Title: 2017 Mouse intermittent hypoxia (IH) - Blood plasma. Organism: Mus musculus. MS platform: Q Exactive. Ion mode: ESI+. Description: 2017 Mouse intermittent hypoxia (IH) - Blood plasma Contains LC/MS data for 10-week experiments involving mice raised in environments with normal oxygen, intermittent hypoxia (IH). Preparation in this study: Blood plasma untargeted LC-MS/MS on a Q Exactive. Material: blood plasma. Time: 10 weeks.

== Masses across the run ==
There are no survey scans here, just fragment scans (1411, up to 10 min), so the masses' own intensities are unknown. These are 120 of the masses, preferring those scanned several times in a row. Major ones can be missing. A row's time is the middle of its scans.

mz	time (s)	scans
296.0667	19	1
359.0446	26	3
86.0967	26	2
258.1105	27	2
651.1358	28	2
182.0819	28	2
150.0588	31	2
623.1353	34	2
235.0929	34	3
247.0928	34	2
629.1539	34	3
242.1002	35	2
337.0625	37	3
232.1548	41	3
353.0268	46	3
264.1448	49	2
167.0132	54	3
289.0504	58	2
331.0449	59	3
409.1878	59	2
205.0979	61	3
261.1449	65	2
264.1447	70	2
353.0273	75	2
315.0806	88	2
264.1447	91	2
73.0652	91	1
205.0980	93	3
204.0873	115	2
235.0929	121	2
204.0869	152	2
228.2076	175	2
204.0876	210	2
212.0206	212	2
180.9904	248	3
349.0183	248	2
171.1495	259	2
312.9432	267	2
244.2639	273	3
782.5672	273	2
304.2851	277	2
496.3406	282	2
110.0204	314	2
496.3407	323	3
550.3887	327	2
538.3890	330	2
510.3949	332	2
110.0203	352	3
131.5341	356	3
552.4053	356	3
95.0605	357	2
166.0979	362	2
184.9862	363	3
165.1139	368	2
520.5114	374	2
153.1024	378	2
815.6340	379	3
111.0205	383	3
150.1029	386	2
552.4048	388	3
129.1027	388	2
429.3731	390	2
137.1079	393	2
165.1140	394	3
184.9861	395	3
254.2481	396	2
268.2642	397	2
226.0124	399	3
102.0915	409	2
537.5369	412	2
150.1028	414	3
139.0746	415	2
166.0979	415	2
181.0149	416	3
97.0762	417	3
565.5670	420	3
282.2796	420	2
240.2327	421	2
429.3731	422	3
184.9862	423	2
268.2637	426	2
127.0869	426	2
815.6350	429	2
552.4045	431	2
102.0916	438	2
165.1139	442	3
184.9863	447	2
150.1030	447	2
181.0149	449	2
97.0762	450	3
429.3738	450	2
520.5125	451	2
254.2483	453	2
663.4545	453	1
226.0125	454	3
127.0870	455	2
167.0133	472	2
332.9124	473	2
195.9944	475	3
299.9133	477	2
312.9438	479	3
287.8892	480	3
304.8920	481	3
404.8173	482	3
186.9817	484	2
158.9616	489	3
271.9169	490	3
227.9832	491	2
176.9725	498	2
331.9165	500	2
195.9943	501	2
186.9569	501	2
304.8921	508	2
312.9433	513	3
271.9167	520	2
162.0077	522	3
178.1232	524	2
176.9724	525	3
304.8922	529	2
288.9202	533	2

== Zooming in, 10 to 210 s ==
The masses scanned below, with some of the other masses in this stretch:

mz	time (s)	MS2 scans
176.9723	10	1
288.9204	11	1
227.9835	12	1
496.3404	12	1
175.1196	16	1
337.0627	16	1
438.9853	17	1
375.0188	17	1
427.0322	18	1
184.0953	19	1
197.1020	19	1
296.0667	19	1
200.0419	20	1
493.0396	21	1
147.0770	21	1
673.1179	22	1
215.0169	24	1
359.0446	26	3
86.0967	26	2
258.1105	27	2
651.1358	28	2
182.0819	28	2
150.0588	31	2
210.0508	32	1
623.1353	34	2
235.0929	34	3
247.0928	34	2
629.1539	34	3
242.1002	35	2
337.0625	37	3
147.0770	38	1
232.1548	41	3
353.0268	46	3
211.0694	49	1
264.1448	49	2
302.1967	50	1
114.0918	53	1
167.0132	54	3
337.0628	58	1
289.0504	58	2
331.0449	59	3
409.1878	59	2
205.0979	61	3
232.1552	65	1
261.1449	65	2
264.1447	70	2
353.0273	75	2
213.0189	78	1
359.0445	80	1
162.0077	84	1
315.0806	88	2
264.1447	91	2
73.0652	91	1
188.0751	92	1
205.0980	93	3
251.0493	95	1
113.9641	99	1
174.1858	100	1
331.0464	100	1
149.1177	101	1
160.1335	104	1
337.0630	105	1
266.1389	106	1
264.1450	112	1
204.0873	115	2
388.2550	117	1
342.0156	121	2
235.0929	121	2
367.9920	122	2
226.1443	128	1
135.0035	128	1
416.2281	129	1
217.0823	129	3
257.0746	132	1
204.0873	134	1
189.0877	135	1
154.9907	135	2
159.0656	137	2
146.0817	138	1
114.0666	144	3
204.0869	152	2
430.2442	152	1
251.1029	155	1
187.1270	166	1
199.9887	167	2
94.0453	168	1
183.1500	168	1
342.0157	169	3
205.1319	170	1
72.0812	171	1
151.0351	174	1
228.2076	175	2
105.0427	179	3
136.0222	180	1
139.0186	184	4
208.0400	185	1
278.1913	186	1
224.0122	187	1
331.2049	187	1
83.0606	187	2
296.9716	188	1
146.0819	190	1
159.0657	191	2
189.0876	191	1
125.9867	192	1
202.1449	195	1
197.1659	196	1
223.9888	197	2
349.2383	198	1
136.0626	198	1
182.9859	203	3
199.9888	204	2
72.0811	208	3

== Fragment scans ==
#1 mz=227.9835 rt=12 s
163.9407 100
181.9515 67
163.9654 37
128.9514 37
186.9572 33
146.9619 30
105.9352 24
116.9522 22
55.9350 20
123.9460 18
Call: Likely inorganic or metal-containing ion. (p = 0.80)

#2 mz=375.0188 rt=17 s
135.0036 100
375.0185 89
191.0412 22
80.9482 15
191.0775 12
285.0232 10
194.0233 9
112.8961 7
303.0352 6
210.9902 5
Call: No confident match or formula.

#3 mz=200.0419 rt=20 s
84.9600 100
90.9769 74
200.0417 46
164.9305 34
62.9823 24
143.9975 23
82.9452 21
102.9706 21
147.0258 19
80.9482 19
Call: No annotation.

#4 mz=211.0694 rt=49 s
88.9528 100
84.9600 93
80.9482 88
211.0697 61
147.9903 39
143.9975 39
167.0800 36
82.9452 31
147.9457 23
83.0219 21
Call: Ion formula C7H12N2NaO4+; adduct and structure open. This ion alone may not settle the call. Much of the strong signal is not assigned to this ion.

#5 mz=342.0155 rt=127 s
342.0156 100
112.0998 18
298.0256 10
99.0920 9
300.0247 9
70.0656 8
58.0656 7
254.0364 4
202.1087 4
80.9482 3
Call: Precursor loses CO2 to 298.0256. Fragments with one fitting formula: 99.0920 C5H11N2+, 70.0656 C4H8N+, 58.0656 C3H8N+.

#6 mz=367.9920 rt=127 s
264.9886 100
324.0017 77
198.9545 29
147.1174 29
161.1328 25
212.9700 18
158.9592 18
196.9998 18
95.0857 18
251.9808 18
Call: Reads as iron adduct ion (FeC9H14NO11+). This scan alone may not settle the call. (p = 0.78)

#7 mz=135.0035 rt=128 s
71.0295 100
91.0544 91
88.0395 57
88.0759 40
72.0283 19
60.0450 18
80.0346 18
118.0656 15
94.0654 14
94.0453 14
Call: Not annotated.

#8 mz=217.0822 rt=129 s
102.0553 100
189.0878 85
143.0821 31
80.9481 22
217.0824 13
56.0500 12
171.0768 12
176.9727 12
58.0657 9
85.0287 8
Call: C8H13N2O5+; most likely C8H12N2O5 as [M+H]+. No structure assigned. (p = 0.82). Likely class: Carboxylic acids and derivatives.
Assigned peaks:
  56.0500 C3H6N+
  58.0657 C3H8N+
  85.0287 C4H5O2+
  102.0553 C4H8NO2+
  143.0821 C6H11N2O2+
  171.0768 C7H11N2O3+
  189.0878 C7H13N2O4+
  217.0824 C8H13N2O5+ precursor
Possible structures (probability):
  2-[4-(carboxymethyl)-3-oxopiperazin-1-yl]acetic acid, O=C(O)CN1CCN(CC(=O)O)C(=O)C1 as [M+H]+ 0.19
  Ethylenediaminetriacetic acid, O=C(O)CNCCN(CC(=O)O)CC(=O)O as [M+H-H2O]+ 0.07
  something else 0.74

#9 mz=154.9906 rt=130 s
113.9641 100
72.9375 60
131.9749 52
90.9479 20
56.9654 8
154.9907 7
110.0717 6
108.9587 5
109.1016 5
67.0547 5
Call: Likely inorganic or metal-containing ion. (p = 0.80)

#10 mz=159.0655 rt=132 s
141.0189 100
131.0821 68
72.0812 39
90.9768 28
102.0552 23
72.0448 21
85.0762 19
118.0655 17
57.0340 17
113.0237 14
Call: Ion formula probably C7H11O4+. May be an in-source fragment. Much of the strong signal is not assigned to this ion.

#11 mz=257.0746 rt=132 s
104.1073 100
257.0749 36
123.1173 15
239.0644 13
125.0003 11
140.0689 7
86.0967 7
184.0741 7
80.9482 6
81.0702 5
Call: Precursor loses H2O to 239.0644. Tentative formulas, best first: C8H14N2NaO6+ 0.68. Top candidate: [M+Na]+ of C8H14N2O6. If C8H14N2NaO6+: fragment formulas: 239.0644 C8H12N2NaO5+, 140.0689 C5H11NNaO2+, 104.1073 C5H14NO+, 86.0967 C5H12N+, 81.0702 C6H9+.

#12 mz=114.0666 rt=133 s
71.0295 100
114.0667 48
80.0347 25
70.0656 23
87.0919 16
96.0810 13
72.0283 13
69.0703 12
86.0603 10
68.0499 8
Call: Ion formula probably C4H8N3O+. The call may need more than this one scan. Much of the strong signal is not assigned to this ion.

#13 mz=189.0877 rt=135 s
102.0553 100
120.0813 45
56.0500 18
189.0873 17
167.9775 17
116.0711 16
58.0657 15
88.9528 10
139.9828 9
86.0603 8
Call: Ion formula probably C7H13N2O4+. (p = 0.73).
Assigned peaks:
  56.0500 C3H6N+
  58.0657 C3H8N+
  86.0603 C4H8NO+
  102.0553 C4H8NO2+
  116.0711 C5H10NO2+
  189.0873 C7H13N2O4+ precursor

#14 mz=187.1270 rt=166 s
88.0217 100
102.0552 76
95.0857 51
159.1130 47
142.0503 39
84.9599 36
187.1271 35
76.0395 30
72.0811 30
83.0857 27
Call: Ion formula probably C9H19N2S+. The call may need more than this one scan. Much of the strong signal is not assigned to this ion.

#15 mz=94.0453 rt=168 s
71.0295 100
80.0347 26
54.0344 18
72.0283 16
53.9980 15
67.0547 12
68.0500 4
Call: No confident match or formula.

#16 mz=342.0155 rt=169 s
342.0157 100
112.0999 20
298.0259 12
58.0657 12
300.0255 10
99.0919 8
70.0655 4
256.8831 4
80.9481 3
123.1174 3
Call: Precursor loses CO2 to 298.0259. Fragments with one fitting formula: 123.1174 C9H15+, 99.0919 C5H11N2+, 70.0655 C4H8N+, 58.0657 C3H8N+.

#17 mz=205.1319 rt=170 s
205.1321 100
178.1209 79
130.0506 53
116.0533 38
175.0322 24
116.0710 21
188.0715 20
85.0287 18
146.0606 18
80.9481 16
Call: Ion formula C10H18N2NaO+; adduct and structure open. This ion alone may not settle the call.

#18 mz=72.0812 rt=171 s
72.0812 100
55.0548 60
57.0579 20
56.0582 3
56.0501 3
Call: C4H10N+; most likely C4H9N as [M+H]+. No structure assigned. (p = 0.87).
Assigned peaks:
  55.0548 C4H7+
  56.0501 C3H6N+
  72.0812 C4H10N+ precursor

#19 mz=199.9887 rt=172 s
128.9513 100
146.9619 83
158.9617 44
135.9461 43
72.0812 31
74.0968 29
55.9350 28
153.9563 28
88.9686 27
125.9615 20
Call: Likely inorganic or metal-containing ion. (p = 0.80)

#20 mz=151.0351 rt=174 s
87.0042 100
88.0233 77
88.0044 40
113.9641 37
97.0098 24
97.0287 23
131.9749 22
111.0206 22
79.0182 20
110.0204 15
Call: Fragments with one fitting formula: 97.0287 C5H5O2+.

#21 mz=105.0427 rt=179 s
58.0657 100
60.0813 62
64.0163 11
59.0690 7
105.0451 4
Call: Ion formula C4H6N2Na+; adduct and structure open. This ion alone may not settle the call.

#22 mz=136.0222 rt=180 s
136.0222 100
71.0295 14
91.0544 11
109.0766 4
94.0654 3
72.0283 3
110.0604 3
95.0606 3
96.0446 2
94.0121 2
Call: Ion formula probably C7H6NS+. The call may need more than this one scan.

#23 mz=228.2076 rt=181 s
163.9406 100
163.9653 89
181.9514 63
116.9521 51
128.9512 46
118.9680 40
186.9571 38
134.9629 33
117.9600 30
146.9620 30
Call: Likely inorganic or metal-containing ion. (p = 0.80)

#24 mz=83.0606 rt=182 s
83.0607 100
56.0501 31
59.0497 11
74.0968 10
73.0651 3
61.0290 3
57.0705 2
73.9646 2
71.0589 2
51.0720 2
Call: [M+H]+ of C4H6N2; best candidate, uncertain: Fomepizole, Cc1cn[nH]c1. (p = 0.62). Likely class: Azoles.
Assigned peaks:
  56.0501 C3H6N+
  83.0607 C4H7N2+ precursor
Possible structures for C4H6N2 [M+H]+ (probability):
  Fomepizole, Cc1cn[nH]c1 0.62
  4-methylimidazole, Cc1cnc[nH]1 0.06
  something else 0.32

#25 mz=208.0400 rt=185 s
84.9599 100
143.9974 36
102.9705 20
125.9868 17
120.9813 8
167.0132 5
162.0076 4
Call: Reads as calcium adduct ion (CaC7H10N3O2+). (p = 0.80)

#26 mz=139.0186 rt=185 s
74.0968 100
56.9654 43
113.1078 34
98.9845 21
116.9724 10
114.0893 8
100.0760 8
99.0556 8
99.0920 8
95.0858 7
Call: Unassigned.

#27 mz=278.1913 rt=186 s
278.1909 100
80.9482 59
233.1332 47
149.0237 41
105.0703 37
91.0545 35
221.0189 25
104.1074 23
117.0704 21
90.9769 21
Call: Ion formula C20H24N+; adduct and structure open. (p = 1.00). Likely class: Dibenzocycloheptenes.
Assigned peaks:
  91.0545 C7H7+
  105.0703 C8H9+
  117.0704 C9H9+
  233.1332 C18H17+
  278.1909 C20H24N+ precursor

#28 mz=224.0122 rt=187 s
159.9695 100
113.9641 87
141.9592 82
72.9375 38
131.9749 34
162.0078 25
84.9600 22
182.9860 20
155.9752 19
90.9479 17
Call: Likely inorganic or metal-containing ion. (p = 0.80)

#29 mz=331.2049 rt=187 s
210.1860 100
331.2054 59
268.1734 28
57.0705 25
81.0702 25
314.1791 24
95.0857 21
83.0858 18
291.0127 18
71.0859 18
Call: Ion formula probably C16H31N2O3S+. (p = 0.79).
Assigned peaks:
  57.0705 C4H9+
  71.0859 C5H11+
  81.0702 C6H9+
  83.0858 C6H11+
  95.0857 C7H11+
  210.1860 C13H24NO+
  268.1734 C15H26NOS+
  314.1791 C16H28NO3S+
  331.2054 C16H31N2O3S+ precursor

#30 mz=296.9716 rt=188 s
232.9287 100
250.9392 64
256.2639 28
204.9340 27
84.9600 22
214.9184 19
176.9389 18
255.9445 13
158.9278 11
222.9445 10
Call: Likely inorganic or metal-containing ion. (p = 0.80)

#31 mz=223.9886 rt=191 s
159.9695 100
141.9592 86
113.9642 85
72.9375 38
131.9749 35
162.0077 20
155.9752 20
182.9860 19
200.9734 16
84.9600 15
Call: Likely inorganic or metal-containing ion. (p = 0.80)

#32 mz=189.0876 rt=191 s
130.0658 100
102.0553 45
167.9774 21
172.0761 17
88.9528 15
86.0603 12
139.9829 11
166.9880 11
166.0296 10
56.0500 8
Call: Ion formula probably C7H13N2O4+. This scan alone may not settle the call. Much of the strong signal is not assigned to this ion.

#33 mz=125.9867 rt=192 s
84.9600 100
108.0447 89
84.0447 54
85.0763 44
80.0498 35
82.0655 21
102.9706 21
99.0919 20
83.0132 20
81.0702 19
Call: Unknown.

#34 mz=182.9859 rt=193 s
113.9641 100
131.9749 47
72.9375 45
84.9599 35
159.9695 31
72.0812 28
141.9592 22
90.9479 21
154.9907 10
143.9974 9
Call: Likely inorganic or metal-containing ion. (p = 0.80)

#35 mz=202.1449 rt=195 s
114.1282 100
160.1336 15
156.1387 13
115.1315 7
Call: [M+H]+ of C10H19NO3, probably N-Acetylaminooctanoic acid, CCCCCCC(NC(C)=O)C(=O)O. (p = 0.73). Likely class: Carboxylic acids and derivatives.
Assigned peaks:
  114.1282 C7H16N+
  156.1387 C9H18NO+
  160.1336 C8H18NO2+
Possible structures for C10H19NO3 [M+H]+ (probability):
  N-Acetylaminooctanoic acid, CCCCCCC(NC(C)=O)C(=O)O 0.73
  something else 0.27

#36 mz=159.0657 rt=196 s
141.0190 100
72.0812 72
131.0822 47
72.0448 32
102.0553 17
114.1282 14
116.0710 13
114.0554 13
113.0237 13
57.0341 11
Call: Ion formula C7H11O4+; adduct and structure open. May be an in-source fragment. Much of the strong signal is not assigned to this ion.

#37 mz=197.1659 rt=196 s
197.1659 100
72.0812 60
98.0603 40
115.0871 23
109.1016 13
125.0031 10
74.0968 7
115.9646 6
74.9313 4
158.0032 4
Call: C11H21N2O+; most likely C11H20N2O as [M+H]+. No structure assigned. (p = 0.89).
Assigned peaks:
  72.0812 C4H10N+
  74.0968 C4H12N+
  98.0603 C5H8NO+
  109.1016 C8H13+
  115.0871 C5H11N2O+
  197.1659 C11H21N2O+ precursor
Possible structures for C11H20N2O [M+H]+ (probability):
  N-cyclohexyl-1-pyrrolidinecarboxamide, O=C(NC1CCCCC1)N1CCCC1 0.10
  something else 0.90

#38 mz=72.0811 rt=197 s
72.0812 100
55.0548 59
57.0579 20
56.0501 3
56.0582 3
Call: Ion formula probably C4H10N+. May be an in-source fragment. (p = 0.87).
Assigned peaks:
  55.0548 C4H7+
  56.0501 C3H6N+
  72.0812 C4H10N+ precursor

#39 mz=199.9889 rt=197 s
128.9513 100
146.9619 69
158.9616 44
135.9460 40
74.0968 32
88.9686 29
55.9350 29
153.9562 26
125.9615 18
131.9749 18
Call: Likely inorganic or metal-containing ion. (p = 0.80)

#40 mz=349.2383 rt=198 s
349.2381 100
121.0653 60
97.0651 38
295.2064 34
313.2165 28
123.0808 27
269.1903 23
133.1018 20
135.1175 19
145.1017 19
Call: [M+H]+ of C21H32O4; best candidate, uncertain: 20beta-dihydrocorticosterone, CC12CCC(=O)C=C1CCC1C2C(O)CC2(C)C(C(O)CO)CCC12. (p = 0.51). Likely class: Steroids and steroid derivatives.
Assigned peaks:
  97.0651 C6H9O+
  121.0653 C8H9O+
  123.0808 C8H11O+
  133.1018 C10H13+
  135.1175 C10H15+
  145.1017 C11H13+
  269.1903 C19H25O+
  295.2064 C21H27O+
  313.2165 C21H29O2+
  349.2381 C21H33O4+ precursor
Possible structures for C21H32O4 [M+H]+ (probability):
  20beta-dihydrocorticosterone, CC12CCC(=O)C=C1CCC1C2C(O)CC2(C)C(C(O)CO)CCC12 0.51
  CC12CCC3C(CCC4=CC(=O)CC(O)C43C)C1CCC2C(O)CO 0.05
  something else 0.44

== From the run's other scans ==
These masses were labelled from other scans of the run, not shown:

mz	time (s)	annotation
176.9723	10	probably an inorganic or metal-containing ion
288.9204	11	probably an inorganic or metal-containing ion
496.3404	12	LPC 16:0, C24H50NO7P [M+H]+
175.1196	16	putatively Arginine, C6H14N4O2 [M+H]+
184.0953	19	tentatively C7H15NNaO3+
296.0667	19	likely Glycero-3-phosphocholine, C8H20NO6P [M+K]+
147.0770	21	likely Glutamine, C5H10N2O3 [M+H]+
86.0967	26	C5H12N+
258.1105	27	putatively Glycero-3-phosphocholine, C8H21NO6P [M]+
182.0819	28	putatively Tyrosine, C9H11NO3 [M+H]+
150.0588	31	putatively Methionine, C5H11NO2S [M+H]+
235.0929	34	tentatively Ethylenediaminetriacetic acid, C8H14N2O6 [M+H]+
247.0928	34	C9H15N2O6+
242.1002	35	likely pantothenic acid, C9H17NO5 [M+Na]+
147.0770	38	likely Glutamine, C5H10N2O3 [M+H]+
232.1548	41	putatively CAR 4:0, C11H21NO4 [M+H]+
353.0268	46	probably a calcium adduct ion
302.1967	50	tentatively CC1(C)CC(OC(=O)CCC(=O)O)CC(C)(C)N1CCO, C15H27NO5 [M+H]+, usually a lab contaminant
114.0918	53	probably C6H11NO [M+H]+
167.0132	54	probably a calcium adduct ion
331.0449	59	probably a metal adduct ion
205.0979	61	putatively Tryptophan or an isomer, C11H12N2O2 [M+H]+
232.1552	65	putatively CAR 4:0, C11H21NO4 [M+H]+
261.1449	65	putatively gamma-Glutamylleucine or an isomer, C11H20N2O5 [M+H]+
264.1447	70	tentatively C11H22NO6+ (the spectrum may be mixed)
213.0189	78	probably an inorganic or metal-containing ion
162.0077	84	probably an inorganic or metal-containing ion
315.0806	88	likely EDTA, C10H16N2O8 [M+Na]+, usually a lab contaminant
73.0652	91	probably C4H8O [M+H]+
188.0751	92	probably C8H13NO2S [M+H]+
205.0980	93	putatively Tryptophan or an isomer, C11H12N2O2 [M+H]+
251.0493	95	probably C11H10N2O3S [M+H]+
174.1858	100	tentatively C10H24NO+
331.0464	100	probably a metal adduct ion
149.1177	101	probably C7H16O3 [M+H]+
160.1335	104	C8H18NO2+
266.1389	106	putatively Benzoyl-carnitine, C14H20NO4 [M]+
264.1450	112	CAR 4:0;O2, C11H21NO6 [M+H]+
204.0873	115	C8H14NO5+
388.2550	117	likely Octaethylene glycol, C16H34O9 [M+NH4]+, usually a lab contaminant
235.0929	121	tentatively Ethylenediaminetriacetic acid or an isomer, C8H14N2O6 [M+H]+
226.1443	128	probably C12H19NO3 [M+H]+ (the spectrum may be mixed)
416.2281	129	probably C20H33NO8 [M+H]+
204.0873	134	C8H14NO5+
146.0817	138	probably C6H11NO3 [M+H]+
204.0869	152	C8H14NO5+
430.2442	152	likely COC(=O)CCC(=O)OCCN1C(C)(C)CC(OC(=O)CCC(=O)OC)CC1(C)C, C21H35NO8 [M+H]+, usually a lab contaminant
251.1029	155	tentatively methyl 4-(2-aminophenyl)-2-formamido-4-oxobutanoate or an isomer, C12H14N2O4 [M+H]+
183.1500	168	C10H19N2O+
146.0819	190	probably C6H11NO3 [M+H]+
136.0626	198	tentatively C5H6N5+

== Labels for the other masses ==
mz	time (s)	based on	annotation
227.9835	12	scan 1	probably an inorganic or metal-containing ion
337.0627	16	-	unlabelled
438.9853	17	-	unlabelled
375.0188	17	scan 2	unlabelled
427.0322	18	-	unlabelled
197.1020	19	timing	probably [M+Na]+ of the molecule that gives 175.1196 (putatively Arginine)
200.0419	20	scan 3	unlabelled
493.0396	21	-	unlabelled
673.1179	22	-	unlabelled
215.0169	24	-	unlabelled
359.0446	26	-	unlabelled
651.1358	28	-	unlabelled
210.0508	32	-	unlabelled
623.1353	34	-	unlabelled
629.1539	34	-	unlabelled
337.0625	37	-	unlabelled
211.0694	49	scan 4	probably C7H12N2NaO4+ (the spectrum may be mixed)
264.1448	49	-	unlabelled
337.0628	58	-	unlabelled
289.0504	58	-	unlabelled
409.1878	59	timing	probably [2M+H]+ of the molecule that gives 205.0979 (putatively Tryptophan or an isomer)
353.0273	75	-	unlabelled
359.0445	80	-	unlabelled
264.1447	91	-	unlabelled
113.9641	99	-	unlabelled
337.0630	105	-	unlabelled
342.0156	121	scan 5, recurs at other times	unlabelled (perhaps background, or a peak's tail)
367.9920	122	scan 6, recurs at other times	probably an iron adduct ion (perhaps background, or a peak's tail)
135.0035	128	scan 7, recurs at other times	unlabelled (perhaps background, or a peak's tail)
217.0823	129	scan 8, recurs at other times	probably C8H12N2O5 [M+H]+ (perhaps background, or a peak's tail)
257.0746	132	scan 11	unlabelled
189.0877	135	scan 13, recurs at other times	tentatively C7H13N2O4+ (perhaps background, or a peak's tail)
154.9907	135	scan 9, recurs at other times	probably an inorganic or metal-containing ion (perhaps background, or a peak's tail)
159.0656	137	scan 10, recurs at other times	tentatively C7H11O4+ (the spectrum may be mixed) (perhaps background, or a peak's tail)
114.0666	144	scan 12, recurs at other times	tentatively C4H8N3O+ (the spectrum may be mixed) (perhaps background, or a peak's tail)
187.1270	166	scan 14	tentatively C9H19N2S+ (the spectrum may be mixed)
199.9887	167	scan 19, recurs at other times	probably an inorganic or metal-containing ion (perhaps background, or a peak's tail)
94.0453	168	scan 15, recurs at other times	unlabelled (perhaps background, or a peak's tail)
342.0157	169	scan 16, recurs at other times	unlabelled (perhaps background, or a peak's tail)
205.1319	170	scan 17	probably C10H18N2NaO+
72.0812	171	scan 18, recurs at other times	probably C4H9N [M+H]+ (perhaps background, or a peak's tail)
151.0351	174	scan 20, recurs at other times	unlabelled (perhaps background, or a peak's tail)
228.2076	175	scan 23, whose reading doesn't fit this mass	unlabelled
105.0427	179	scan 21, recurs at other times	probably C4H6N2Na+ (perhaps background, or a peak's tail)
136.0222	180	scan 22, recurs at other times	tentatively C7H6NS+ (perhaps background, or a peak's tail)
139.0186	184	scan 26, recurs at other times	unlabelled (perhaps background, or a peak's tail)
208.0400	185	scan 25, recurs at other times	probably a calcium adduct ion (perhaps background, or a peak's tail)
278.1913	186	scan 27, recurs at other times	C20H24N+ (perhaps background, or a peak's tail)
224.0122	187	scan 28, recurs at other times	probably an inorganic or metal-containing ion (perhaps background, or a peak's tail)
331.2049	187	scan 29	tentatively C16H31N2O3S+
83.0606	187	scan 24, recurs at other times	tentatively Fomepizole, C4H6N2 [M+H]+ (perhaps background, or a peak's tail)
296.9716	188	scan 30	probably an inorganic or metal-containing ion
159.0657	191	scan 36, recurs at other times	probably C7H11O4+ (the spectrum may be mixed) (perhaps background, or a peak's tail)
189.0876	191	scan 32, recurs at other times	tentatively C7H13N2O4+ (the spectrum may be mixed) (perhaps background, or a peak's tail)
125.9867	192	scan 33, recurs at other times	unlabelled (perhaps background, or a peak's tail)
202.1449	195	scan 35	likely N-Acetylaminooctanoic acid, C10H19NO3 [M+H]+
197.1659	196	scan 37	probably C11H20N2O [M+H]+
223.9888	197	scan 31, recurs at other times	probably an inorganic or metal-containing ion (perhaps background, or a peak's tail)
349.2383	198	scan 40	tentatively 20beta-dihydrocorticosterone, C21H32O4 [M+H]+
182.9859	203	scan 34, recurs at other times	probably an inorganic or metal-containing ion (perhaps background, or a peak's tail)
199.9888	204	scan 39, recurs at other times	probably an inorganic or metal-containing ion (perhaps background, or a peak's tail)
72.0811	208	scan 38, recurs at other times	tentatively C4H10N+ (perhaps background, or a peak's tail)

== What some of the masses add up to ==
- At 16 s, 2 masses probably come from one molecule, putatively Arginine (C6H14N4O2): 175.1196 [M+H]+ and 197.1020 [M+Na]+.
- At 61 s, 2 masses probably come from one molecule, putatively Tryptophan or an isomer (C11H12N2O2): 205.0979 [M+H]+ and 409.1878 [2M+H]+.